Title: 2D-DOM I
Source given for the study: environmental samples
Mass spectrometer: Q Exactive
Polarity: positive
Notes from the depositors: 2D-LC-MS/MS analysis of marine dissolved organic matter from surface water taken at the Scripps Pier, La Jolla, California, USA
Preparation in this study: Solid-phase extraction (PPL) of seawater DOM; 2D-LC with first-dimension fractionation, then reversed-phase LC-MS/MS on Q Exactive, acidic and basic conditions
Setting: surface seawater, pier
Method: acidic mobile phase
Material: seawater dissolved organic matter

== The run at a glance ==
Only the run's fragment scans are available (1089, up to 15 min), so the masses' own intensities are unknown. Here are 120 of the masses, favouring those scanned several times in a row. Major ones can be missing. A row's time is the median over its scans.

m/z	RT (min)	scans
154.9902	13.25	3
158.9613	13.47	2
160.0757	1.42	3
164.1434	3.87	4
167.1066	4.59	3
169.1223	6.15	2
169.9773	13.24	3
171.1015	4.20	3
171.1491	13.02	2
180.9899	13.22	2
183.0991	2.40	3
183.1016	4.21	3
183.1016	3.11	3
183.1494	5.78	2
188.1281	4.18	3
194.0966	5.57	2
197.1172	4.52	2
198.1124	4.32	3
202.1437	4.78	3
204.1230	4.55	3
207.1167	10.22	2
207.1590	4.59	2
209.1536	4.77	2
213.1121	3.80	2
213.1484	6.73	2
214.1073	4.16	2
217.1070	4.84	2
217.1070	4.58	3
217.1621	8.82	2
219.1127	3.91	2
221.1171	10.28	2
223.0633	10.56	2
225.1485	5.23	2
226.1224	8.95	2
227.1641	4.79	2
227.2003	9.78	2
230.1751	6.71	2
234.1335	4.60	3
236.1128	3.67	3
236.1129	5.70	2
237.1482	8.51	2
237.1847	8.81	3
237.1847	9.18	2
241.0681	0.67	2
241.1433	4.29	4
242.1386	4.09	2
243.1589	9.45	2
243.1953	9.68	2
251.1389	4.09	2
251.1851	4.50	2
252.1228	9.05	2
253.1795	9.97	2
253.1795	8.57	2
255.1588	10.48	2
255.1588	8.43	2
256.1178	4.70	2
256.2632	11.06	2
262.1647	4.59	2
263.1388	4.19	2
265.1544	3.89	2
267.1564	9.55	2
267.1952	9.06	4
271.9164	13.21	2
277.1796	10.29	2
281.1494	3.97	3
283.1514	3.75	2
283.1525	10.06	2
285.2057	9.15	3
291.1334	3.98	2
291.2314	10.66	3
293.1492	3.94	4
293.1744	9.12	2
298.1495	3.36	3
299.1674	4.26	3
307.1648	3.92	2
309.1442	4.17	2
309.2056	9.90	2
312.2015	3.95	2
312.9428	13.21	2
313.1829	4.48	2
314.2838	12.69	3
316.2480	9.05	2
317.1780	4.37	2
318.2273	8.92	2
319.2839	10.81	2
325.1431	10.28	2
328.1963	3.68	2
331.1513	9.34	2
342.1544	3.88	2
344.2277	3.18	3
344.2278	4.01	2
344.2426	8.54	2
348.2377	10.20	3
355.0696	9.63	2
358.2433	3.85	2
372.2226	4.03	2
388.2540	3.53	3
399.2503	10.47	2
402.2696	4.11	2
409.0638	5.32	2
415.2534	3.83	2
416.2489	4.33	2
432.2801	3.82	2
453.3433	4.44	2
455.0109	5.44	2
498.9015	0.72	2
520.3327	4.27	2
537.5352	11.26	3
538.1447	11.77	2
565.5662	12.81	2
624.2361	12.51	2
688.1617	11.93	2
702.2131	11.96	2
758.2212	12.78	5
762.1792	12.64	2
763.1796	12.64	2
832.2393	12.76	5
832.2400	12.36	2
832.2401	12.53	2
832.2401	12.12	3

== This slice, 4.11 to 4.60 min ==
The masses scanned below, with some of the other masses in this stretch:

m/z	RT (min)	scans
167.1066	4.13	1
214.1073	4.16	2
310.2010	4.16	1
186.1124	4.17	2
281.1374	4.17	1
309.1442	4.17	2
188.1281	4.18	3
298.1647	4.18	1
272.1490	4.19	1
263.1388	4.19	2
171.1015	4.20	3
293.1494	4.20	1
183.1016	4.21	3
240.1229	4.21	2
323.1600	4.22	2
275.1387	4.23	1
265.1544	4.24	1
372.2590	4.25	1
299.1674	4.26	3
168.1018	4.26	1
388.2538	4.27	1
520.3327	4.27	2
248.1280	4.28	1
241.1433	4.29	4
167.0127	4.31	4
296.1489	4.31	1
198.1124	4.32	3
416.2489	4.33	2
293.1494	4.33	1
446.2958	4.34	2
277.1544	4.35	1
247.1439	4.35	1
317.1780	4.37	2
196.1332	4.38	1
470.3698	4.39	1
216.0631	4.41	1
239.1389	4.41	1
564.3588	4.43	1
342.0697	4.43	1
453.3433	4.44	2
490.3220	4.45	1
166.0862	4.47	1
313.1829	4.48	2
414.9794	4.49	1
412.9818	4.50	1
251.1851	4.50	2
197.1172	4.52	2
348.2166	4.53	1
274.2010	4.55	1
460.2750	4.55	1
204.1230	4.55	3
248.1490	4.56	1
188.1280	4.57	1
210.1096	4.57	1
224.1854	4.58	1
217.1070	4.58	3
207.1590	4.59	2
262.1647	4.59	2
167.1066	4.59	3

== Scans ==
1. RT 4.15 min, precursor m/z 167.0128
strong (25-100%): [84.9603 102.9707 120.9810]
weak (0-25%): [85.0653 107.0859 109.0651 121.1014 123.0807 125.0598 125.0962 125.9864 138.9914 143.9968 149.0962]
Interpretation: Reads as inorganic or metal-containing ion. This scan alone may not settle the call.

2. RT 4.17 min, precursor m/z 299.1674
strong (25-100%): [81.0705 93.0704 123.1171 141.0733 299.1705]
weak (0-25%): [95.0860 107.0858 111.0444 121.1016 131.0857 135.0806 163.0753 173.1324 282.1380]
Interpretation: Best ion formula, uncertain: C15H24NO5+. The selected precursor is its M+1 isotope peak.

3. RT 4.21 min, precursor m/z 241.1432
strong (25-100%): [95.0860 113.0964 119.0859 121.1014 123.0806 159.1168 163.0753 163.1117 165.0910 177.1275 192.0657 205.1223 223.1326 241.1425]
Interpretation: Likely formula C13H20O4 ([M+H]+, ion C13H21O4+).
Assigned peaks:
  241.1425 C13H21O4+ (precursor)
  223.1326 C13H19O3+
  205.1223 C13H17O2+
  177.1275 C12H17O+
  165.0910 C10H13O2+
  163.1117 C11H15O+
  163.0753 C10H11O2+
  159.1168 C12H15+
  123.0806 C8H11O+
  121.1014 C9H13+
  119.0859 C9H11+
  113.0964 C7H13O+
  95.0860 C7H11+

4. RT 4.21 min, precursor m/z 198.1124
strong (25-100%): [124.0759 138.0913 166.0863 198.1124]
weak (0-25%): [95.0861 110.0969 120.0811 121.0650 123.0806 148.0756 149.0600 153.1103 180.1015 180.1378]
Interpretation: The ion is C10H16NO3+.
Assigned peaks:
  198.1124 C10H16NO3+ (precursor)
  180.1015 C10H14NO2+
  166.0863 C9H12NO2+
  149.0600 C9H9O2+
  148.0756 C9H10NO+
  138.0913 C8H12NO+
  124.0759 C7H10NO+
  123.0806 C8H11O+
  121.0650 C8H9O+
  120.0811 C8H10N+
  110.0969 C7H12N+
  95.0861 C7H11+

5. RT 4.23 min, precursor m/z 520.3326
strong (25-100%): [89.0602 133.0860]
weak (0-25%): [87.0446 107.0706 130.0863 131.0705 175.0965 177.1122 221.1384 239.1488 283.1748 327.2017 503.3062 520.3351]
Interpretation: Putatively undecaethylene glycol (C22H46O12, [M+NH4]+): OCCOCCOCCOCCOCCOCCOCCOCCOCCOCCOCCO.
Assigned peaks:
  520.3351 C22H50NO12+ (precursor)
  503.3062 C22H47O12+
  221.1384 C10H21O5+ from *CCOCCOCCOCCOCCO
  177.1122 C8H17O4+ from *CCOCCOCCOCCO
  175.0965 C8H15O4+
  133.0860 C6H13O3+ from *CCOCCOCCO
  131.0705 C6H11O3+
  89.0602 C4H9O2+ from *CCOCCO
  87.0446 C4H7O2+

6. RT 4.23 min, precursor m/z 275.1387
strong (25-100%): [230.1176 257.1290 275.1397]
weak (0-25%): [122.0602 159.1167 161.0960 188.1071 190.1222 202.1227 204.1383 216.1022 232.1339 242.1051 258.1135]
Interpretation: The ion is C15H19N2O3+.
Assigned peaks:
  275.1397 C15H19N2O3+ (precursor)
  258.1135 C15H16NO3+
  257.1290 C15H17N2O2+
  242.1051 C14H14N2O2+•
  232.1339 C14H18NO2+
  230.1176 C14H16NO2+
  216.1022 C13H14NO2+
  204.1383 C13H18NO+
  202.1227 C13H16NO+
  190.1222 C12H16NO+
  188.1071 C12H14NO+
  161.0960 C11H13O+
  159.1167 C12H15+
  122.0602 C7H8NO+

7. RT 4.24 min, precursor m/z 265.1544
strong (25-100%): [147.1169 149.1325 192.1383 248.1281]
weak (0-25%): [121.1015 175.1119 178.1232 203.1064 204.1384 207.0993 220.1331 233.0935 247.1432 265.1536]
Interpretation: The ion is C14H21N2O3+.
Assigned peaks:
  265.1536 C14H21N2O3+ (precursor)
  248.1281 C14H18NO3+
  220.1331 C13H18NO2+
  204.1384 C13H18NO+
  203.1064 C13H15O2+
  192.1383 C12H18NO+
  178.1232 C11H16NO+
  175.1119 C12H15O+
  149.1325 C11H17+
  147.1169 C11H15+
  121.1015 C9H13+

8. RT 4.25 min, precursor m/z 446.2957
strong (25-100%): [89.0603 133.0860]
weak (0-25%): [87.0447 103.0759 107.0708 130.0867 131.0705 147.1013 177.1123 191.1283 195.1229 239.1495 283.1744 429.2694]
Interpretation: Likely formula C19H40O10 ([M+NH4]+, ion C19H44NO10+). Class: Organooxygen compounds.
Candidates for C19H40O10 [M+NH4]+, with the chance of each:
  0.27 CC(O)COCCOCCOCCOCCOCCOCCOCCOCCO
  0.09 CC(CO)OCCOCCOCCOCCOCCOCCOCCOCCO (in silico)
  0.07 nonaethylene glycol monomethyl ether, COCCOCCOCCOCCOCCOCCOCCOCCOCCO
  0.04 OCCCOCCOCCOCCOCCOCCOCCOCCOCCO (in silico)
  0.53 not listed
Assigned peaks:
  429.2694 C19H41O10+
  177.1123 C8H17O4+
  147.1013 C7H15O3+
  133.0860 C6H13O3+
  89.0603 C4H9O2+
  87.0447 C4H7O2+

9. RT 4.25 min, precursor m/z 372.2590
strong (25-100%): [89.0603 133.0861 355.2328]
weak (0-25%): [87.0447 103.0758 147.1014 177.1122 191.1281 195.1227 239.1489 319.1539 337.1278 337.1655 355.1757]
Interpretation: Likely formula C16H34O8 ([M+NH4]+, ion C16H38NO8+).
Assigned peaks:
  355.2328 C16H35O8+
  239.1489 C10H23O6+
  195.1227 C8H19O5+
  191.1281 C9H19O4+
  177.1122 C8H17O4+
  147.1014 C7H15O3+
  133.0861 C6H13O3+
  103.0758 C5H11O2+
  89.0603 C4H9O2+
  87.0447 C4H7O2+

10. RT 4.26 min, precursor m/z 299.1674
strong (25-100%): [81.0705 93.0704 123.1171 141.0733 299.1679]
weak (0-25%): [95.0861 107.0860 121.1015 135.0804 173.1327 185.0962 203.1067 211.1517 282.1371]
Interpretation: Small ions: 135.0804 C9H11O+, 123.1171 C9H15+, 121.1015 C9H13+, 107.0860 C8H11+, 95.0861 C7H11+, 93.0704 C7H9+. No formula scored well. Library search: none.

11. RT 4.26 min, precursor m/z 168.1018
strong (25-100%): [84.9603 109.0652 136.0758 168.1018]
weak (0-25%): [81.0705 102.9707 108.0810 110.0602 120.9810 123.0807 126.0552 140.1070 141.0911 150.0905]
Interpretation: The ion is C9H14NO2+.
Candidates for C9H13NO2 [M+H]+, with the chance of each:
  0.16 Azaspirodecanedione, O=C1CC2(CCCC2)CC(=O)N1
  0.84 not listed
Assigned peaks:
  168.1018 C9H14NO2+ (precursor)
  141.0911 C8H13O2+
  140.1070 C8H14NO+
  136.0758 C8H10NO+
  126.0552 C6H8NO2+
  123.0807 C8H11O+
  110.0602 C6H8NO+
  109.0652 C7H9O+
  108.0810 C7H10N+
  81.0705 C6H9+

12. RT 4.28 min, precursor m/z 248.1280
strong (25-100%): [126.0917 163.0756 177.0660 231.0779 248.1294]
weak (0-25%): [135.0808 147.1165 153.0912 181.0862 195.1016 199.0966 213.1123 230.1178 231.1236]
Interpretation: Likely formula C14H17NO3 ([M+H]+, ion C14H18NO3+).
Assigned peaks:
  248.1294 C14H18NO3+ (precursor)
  230.1178 C14H16NO2+
  195.1016 C11H15O3+
  181.0862 C10H13O3+
  163.0756 C10H11O2+
  153.0912 C9H13O2+
  147.1165 C11H15+
  135.0808 C9H11O+
  126.0917 C7H12NO+

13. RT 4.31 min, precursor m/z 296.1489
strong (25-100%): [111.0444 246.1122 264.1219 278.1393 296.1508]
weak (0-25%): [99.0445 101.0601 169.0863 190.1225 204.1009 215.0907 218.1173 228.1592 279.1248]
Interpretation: The ion is C15H22NO5+.
Candidates for C15H21NO5 [M+H]+, with the chance of each:
  0.07 O=C(O)CCCCCC(=O)NCCc1ccc(O)c(O)c1 (in silico)
  0.03 COC(=O)CCCCC(=O)NCCc1ccc(O)c(O)c1 (in silico)
  0.90 not listed
Assigned peaks:
  296.1508 C15H22NO5+ (precursor)
  278.1393 C15H20NO4+
  246.1122 C14H16NO3+
  218.1173 C13H16NO2+
  190.1225 C12H16NO+
  169.0863 C9H13O3+
  111.0444 C6H7O2+
  101.0601 C5H9O2+
  99.0445 C5H7O2+

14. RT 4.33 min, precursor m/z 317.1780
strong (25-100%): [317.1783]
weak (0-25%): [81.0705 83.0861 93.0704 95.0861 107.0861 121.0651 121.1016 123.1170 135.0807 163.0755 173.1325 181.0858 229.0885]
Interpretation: Level 4: C16H28O4S | [M+H]+.
Assigned peaks:
  317.1783 C16H29O4S+ (precursor)
  181.0858 C10H13O3+
  173.1325 C13H17+
  163.0755 C10H11O2+
  135.0807 C9H11O+
  123.1170 C9H15+
  121.1016 C9H13+
  121.0651 C8H9O+
  107.0861 C8H11+
  95.0861 C7H11+
  93.0704 C7H9+
  83.0861 C6H11+
  81.0705 C6H9+

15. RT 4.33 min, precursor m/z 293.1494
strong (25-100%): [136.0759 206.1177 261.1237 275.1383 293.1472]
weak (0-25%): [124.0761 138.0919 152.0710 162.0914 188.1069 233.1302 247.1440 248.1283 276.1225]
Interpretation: Losses from the precursor: NH3 to 276.1225, H2O to 275.1383, CH4O to 261.1237, CH3NO to 248.1283. Small ions: 152.0710 C8H10NO2+, 138.0919 C8H12NO+, 136.0759 C8H10NO+, 124.0761 C7H10NO+. No formula scored well. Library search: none.

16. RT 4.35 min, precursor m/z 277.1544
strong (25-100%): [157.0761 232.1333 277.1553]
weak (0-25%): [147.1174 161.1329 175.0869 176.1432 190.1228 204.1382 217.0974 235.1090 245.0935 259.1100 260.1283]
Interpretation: Likely formula C15H20N2O3 ([M+H]+, ion C15H21N2O3+).
Assigned peaks:
  277.1553 C15H21N2O3+ (precursor)
  260.1283 C15H18NO3+
  235.1090 C12H15N2O3+
  232.1333 C14H18NO2+
  217.0974 C12H13N2O2+
  204.1382 C13H18NO+
  190.1228 C12H16NO+
  176.1432 C12H18N+
  175.0869 C10H11N2O+
  161.1329 C12H17+
  157.0761 C10H9N2+
  147.1174 C11H15+

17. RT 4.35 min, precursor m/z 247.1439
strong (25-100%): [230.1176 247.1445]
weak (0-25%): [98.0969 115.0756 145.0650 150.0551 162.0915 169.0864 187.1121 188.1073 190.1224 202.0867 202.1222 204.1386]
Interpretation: Best ion formula, uncertain: C14H19N2O2+.
Assigned peaks:
  247.1445 C14H19N2O2+ (precursor)
  230.1176 C14H16NO2+
  204.1386 C13H18NO+
  202.1222 C13H16NO+
  202.0867 C12H12NO2+
  190.1224 C12H16NO+
  188.1073 C12H14NO+
  187.1121 C13H15O+
  162.0915 C10H12NO+
  150.0551 C8H8NO2+
  145.0650 C10H9O+
  115.0756 C6H11O2+
  98.0969 C6H12N+

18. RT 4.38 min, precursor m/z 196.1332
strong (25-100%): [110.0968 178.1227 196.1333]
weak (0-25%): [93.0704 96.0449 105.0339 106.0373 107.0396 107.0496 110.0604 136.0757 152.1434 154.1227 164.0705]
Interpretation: The ion is C11H18NO2+.
Assigned peaks:
  196.1333 C11H18NO2+ (precursor)
  178.1227 C11H16NO+
  154.1227 C9H16NO+
  152.1434 C10H18N+
  136.0757 C8H10NO+
  110.0968 C7H12N+
  110.0604 C6H8NO+
  107.0496 C7H7O+
  105.0339 C7H5O+
  96.0449 C5H6NO+

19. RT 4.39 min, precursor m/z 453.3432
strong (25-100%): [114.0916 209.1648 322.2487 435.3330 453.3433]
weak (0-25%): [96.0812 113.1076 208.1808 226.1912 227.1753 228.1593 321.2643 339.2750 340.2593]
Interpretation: The ion is C24H45N4O4+.
Assigned peaks:
  453.3433 C24H45N4O4+ (precursor)
  435.3330 C24H43N4O3+
  340.2593 C18H34N3O3+
  339.2750 C18H35N4O2+
  322.2487 C18H32N3O2+
  228.1593 C12H22NO3+
  227.1753 C12H23N2O2+
  226.1912 C12H24N3O+
  209.1648 C12H21N2O+
  114.0916 C6H12NO+
  113.1076 C6H13N2+
  96.0812 C6H10N+

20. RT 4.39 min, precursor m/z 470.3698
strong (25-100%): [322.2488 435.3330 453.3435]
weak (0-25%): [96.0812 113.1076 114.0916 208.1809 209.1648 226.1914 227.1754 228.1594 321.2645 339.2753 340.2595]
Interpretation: [M+NH4]+ of C24H44N4O4; best candidate, uncertain: O=C1CCCCCNC(=O)CCCCCNC(=O)CCCCCNC(=O)CCCCCN1.
Candidates for C24H44N4O4 [M+NH4]+, with the chance of each:
  0.63 O=C1CCCCCNC(=O)CCCCCNC(=O)CCCCCNC(=O)CCCCCN1
  0.37 not listed
Assigned peaks:
  453.3435 C24H45N4O4+
  435.3330 C24H43N4O3+
  340.2595 C18H34N3O3+
  322.2488 C18H32N3O2+
  228.1594 C12H22NO3+
  226.1914 C12H24N3O+
  209.1648 C12H21N2O+
  114.0916 C6H12NO+
  96.0812 C6H10N+

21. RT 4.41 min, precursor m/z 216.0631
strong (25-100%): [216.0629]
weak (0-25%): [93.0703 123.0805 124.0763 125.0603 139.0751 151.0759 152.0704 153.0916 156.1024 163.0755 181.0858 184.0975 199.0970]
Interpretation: Best ion formula, uncertain: C10H11NNaO3+.
Assigned peaks:
  216.0629 C10H11NNaO3+ (precursor)
  163.0755 C10H11O2+
  152.0704 C8H10NO2+
  151.0759 C9H11O2+
  139.0751 C8H11O2+
  125.0603 C7H9O2+
  124.0763 C7H10NO+
  123.0805 C8H11O+
  93.0703 C7H9+

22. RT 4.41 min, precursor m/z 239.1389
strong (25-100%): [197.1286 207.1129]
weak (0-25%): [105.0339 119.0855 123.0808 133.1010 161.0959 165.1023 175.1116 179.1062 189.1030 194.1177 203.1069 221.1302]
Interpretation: Likely formula C12H18N2O3 ([M+H]+, ion C12H19N2O3+).
Assigned peaks:
  207.1129 C11H15N2O2+
  197.1286 C10H17N2O2+
  189.1030 C11H13N2O+
  179.1062 C11H15O2+
  165.1023 C9H13N2O+

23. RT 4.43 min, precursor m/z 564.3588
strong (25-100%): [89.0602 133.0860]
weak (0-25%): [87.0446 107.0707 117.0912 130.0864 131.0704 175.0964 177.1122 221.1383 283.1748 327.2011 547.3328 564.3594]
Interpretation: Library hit: dodecaethylene glycol; C24H50O13; [M+NH4]+; O(CCOCCOCCOCCOCCOCCO)CCOCCOCCOCCOCCOCCO.
Assigned peaks:
  564.3594 C24H54NO13+ (precursor)
  547.3328 C24H51O13+
  221.1383 C10H21O5+ from *CCOCCOCCOCCOCCO
  177.1122 C8H17O4+ from *CCOCCOCCOCCO
  175.0964 C8H15O4+
  133.0860 C6H13O3+ from *CCOCCOCCO
  131.0704 C6H11O3+
  117.0912 C6H13O2+
  89.0602 C4H9O2+ from *CCOCCO
  87.0446 C4H7O2+

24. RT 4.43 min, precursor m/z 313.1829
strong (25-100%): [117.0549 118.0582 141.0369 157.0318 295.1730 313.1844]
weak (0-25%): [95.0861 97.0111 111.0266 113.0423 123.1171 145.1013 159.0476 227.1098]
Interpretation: Best ion formula, uncertain: C17H29O3S+. This scan alone may not settle the call.
Assigned peaks:
  313.1844 C17H29O3S+ (precursor)
  295.1730 C17H27O2S+
  227.1098 C12H19O2S+
  159.0476 C7H11O2S+
  157.0318 C7H9O2S+
  145.1013 C11H13+
  141.0369 C7H9OS+
  123.1171 C9H15+
  117.0549 C5H9O3+
  113.0423 C6H9S+
  111.0266 C6H7S+
  97.0111 C5H5S+
  95.0861 C7H11+

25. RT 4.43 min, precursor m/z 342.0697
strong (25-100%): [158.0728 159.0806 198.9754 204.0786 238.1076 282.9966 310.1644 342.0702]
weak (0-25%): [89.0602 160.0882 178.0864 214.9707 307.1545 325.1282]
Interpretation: Best ion formula, uncertain: C15H21BrNO3+.
Assigned peaks:
  342.0702 C15H21BrNO3+ (precursor)
  282.9966 C12H12BrO3+
  214.9707 C8H8BrO2+
  204.0786 C12H12O3+•
  198.9754 C8H8BrO+
  178.0864 C10H12NO2+
  160.0882 C11H12O+•
  159.0806 C11H11O+
  158.0728 C11H10O+•

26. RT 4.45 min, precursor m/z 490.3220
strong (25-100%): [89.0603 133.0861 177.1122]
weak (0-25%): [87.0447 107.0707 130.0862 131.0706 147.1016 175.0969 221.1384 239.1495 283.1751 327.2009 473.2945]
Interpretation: Likely COCCOCCOCCOCCOCCOCCOCCOCCOCCOCCO (C21H44O11, [M+NH4]+).
Candidates for C21H44O11 [M+NH4]+, with the chance of each:
  0.71 COCCOCCOCCOCCOCCOCCOCCOCCOCCOCCO
  0.29 not listed
Assigned peaks:
  283.1751 C12H27O7+ from *OCCOCCOCCOCCOCCOCCO
  177.1122 C8H17O4+
  133.0861 C6H13O3+
  89.0603 C4H9O2+
  87.0447 C4H7O2+

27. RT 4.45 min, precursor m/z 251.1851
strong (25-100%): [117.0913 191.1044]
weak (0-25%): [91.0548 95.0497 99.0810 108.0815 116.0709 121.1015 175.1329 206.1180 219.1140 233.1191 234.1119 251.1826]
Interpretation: Likely formula C12H26O5 ([M+H]+, ion C12H27O5+).
Candidates for C12H26O5 [M+H]+, with the chance of each:
  0.18 Tetrapropylene glycol, CC(O)COC(C)COC(C)COC(C)CO
  0.10 3-[3-[3-(3-hydroxypropoxy)propoxy]propoxy]propan-1-ol, OCCCOCCCOCCCOCCCO
  0.05 CC(O)COCC(C)OC(C)COCC(C)O
  0.05 CC(O)COC(C)COCC(C)OCC(C)O
  0.62 not listed
Assigned peaks:
  175.1329 C9H19O3+
  121.1015 C9H13+
  117.0913 C6H13O2+
  99.0810 C6H11O+
  95.0497 C6H7O+
  91.0548 C7H7+

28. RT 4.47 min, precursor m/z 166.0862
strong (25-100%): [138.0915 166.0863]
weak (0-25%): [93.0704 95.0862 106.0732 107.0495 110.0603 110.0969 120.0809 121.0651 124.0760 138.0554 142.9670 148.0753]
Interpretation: The ion is C9H12NO2+.
Assigned peaks:
  166.0863 C9H12NO2+ (precursor)
  138.0915 C8H12NO+
  138.0554 C7H8NO2+
  124.0760 C7H10NO+
  110.0969 C7H12N+
  95.0862 C7H11+

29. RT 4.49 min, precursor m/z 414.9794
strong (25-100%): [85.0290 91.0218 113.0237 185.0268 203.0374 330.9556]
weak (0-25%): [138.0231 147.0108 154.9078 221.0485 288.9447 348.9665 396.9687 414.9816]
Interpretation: Losses from the precursor: H2O to 396.9687. Small ions: 113.0237 C5H5O3+, 85.0290 C4H5O2+. No formula scored well. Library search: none.

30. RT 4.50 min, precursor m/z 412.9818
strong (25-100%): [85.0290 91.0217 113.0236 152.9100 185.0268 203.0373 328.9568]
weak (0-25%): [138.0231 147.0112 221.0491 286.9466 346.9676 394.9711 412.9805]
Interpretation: Reads as metal adduct ion.

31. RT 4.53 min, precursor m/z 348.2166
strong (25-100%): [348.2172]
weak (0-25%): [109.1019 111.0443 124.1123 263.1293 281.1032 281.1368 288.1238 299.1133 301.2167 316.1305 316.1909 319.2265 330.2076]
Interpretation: Likely formula C20H29NO4 ([M+H]+, ion C20H30NO4+).
Assigned peaks:
  348.2172 C20H30NO4+ (precursor)
  330.2076 C20H28NO3+
  316.1909 C19H26NO3+
  124.1123 C8H14N+
  111.0443 C6H7O2+
  109.1019 C8H13+

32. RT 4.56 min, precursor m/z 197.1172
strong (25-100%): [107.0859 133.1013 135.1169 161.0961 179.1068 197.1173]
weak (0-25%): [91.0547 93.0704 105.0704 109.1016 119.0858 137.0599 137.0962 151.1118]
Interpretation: C11H16O3, seen as [M+H]+. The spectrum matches Loliolide, C1C(O)CC2(C)OC(=O)C=C2C1(C)C (MSI level 2).
Assigned peaks:
  197.1173 C11H17O3+ (precursor)
  179.1068 C11H15O2+
  161.0961 C11H13O+
  151.1118 C10H15O+
  137.0962 C9H13O+
  137.0599 C8H9O2+
  135.1169 C10H15+
  133.1013 C10H13+
  119.0858 C9H11+
  109.1016 C8H13+
  107.0859 C8H11+
  105.0704 C8H9+
  93.0704 C7H9+
  91.0547 C7H7+

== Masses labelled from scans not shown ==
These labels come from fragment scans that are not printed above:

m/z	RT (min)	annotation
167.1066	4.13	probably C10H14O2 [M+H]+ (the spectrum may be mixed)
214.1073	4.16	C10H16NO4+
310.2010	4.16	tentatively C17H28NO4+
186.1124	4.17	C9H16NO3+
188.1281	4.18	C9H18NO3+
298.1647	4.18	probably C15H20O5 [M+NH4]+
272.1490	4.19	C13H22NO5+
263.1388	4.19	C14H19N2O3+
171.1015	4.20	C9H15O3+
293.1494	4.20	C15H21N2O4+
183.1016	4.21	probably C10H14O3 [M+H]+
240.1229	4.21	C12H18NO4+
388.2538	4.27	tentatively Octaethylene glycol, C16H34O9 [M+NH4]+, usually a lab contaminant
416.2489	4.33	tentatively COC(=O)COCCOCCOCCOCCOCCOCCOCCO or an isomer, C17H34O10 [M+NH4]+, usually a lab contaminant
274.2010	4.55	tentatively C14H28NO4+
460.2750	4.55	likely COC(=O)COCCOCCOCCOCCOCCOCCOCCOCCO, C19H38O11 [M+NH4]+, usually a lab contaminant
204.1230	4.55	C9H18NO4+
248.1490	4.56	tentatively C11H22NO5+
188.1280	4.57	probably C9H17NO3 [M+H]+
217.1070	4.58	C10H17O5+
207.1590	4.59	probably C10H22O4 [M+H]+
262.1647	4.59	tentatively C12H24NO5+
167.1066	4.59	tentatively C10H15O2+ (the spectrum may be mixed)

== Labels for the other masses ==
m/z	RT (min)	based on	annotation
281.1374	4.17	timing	probably [M+H]+ of the molecule that gives 298.1647 (C15H20O5)
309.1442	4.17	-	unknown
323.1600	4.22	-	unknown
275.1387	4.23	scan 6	C15H19N2O3+
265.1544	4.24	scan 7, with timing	probably [M+NH4]+ of the molecule that gives 248.1280 (C14H17NO3)
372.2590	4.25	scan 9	probably C16H34O8 [M+NH4]+
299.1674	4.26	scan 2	perhaps an isotope peak of C15H24NO5+
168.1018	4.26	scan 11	C9H14NO2+
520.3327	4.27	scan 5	putatively undecaethylene glycol, C22H46O12 [M+NH4]+, usually a lab contaminant
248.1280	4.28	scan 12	probably C14H17NO3 [M+H]+
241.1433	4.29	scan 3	probably C13H20O4 [M+H]+
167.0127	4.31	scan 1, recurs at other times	probably an inorganic or metal-containing ion (perhaps background, or a peak's tail)
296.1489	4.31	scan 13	C15H22NO5+
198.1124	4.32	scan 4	C10H16NO3+
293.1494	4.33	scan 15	unknown
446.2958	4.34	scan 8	probably C19H40O10 [M+NH4]+
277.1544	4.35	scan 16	probably C15H20N2O3 [M+H]+
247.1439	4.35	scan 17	tentatively C14H19N2O2+
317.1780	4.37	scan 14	probably C16H28O4S [M+H]+
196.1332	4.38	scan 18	C11H18NO2+
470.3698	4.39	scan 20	tentatively O=C1CCCCCNC(=O)CCCCCNC(=O)CCCCCNC(=O)CCCCCN1, C24H44N4O4 [M+NH4]+, usually a lab contaminant
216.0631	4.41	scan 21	tentatively C10H11NNaO3+
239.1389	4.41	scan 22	probably C12H18N2O3 [M+H]+
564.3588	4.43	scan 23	putatively dodecaethylene glycol, C24H50O13 [M+NH4]+, usually a lab contaminant
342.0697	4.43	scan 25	tentatively C15H21BrNO3+
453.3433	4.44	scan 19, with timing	probably [M+H]+ of the molecule that gives 470.3698 (tentatively O=C1CCCCCNC(=O)CCCCCNC(=O)CCCCCNC(=O)CCCCCN1), usually a lab contaminant
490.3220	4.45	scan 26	likely COCCOCCOCCOCCOCCOCCOCCOCCOCCOCCO, C21H44O11 [M+NH4]+, usually a lab contaminant
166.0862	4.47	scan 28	C9H12NO2+
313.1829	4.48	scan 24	tentatively C17H29O3S+
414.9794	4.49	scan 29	unknown
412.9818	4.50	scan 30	probably a metal adduct ion
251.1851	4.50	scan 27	probably C12H26O5 [M+H]+
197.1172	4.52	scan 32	putatively Loliolide, C11H16O3 [M+H]+
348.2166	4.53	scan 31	probably C20H29NO4 [M+H]+
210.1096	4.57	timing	probably [M+Na]+ of the molecule that gives 188.1280 (C9H17NO3)
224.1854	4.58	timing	probably [M+NH4]+ of the molecule that gives 207.1590 (C10H22O4)

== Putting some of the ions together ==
- At 4.18 min, 2 masses probably come from one molecule, C15H20O5: 298.1647 [M+NH4]+ and 281.1374 [M+H]+.
- At 4.28 min, 2 masses probably come from one molecule, C14H17NO3: 248.1280 [M+H]+ and 265.1544 [M+NH4]+.
- At 4.39 min, 2 masses probably come from one molecule, tentatively O=C1CCCCCNC(=O)CCCCCNC(=O)CCCCCNC(=O)CCCCCN1 (C24H44N4O4), usually a lab contaminant: 470.3698 [M+NH4]+ and 453.3433 [M+H]+.
- At 4.57 min, 2 masses probably come from one molecule, C9H17NO3: 188.1280 [M+H]+ and 210.1096 [M+Na]+.
- At 4.59 min, 2 masses probably come from one molecule, C10H22O4: 207.1590 [M+H]+ and 224.1854 [M+NH4]+.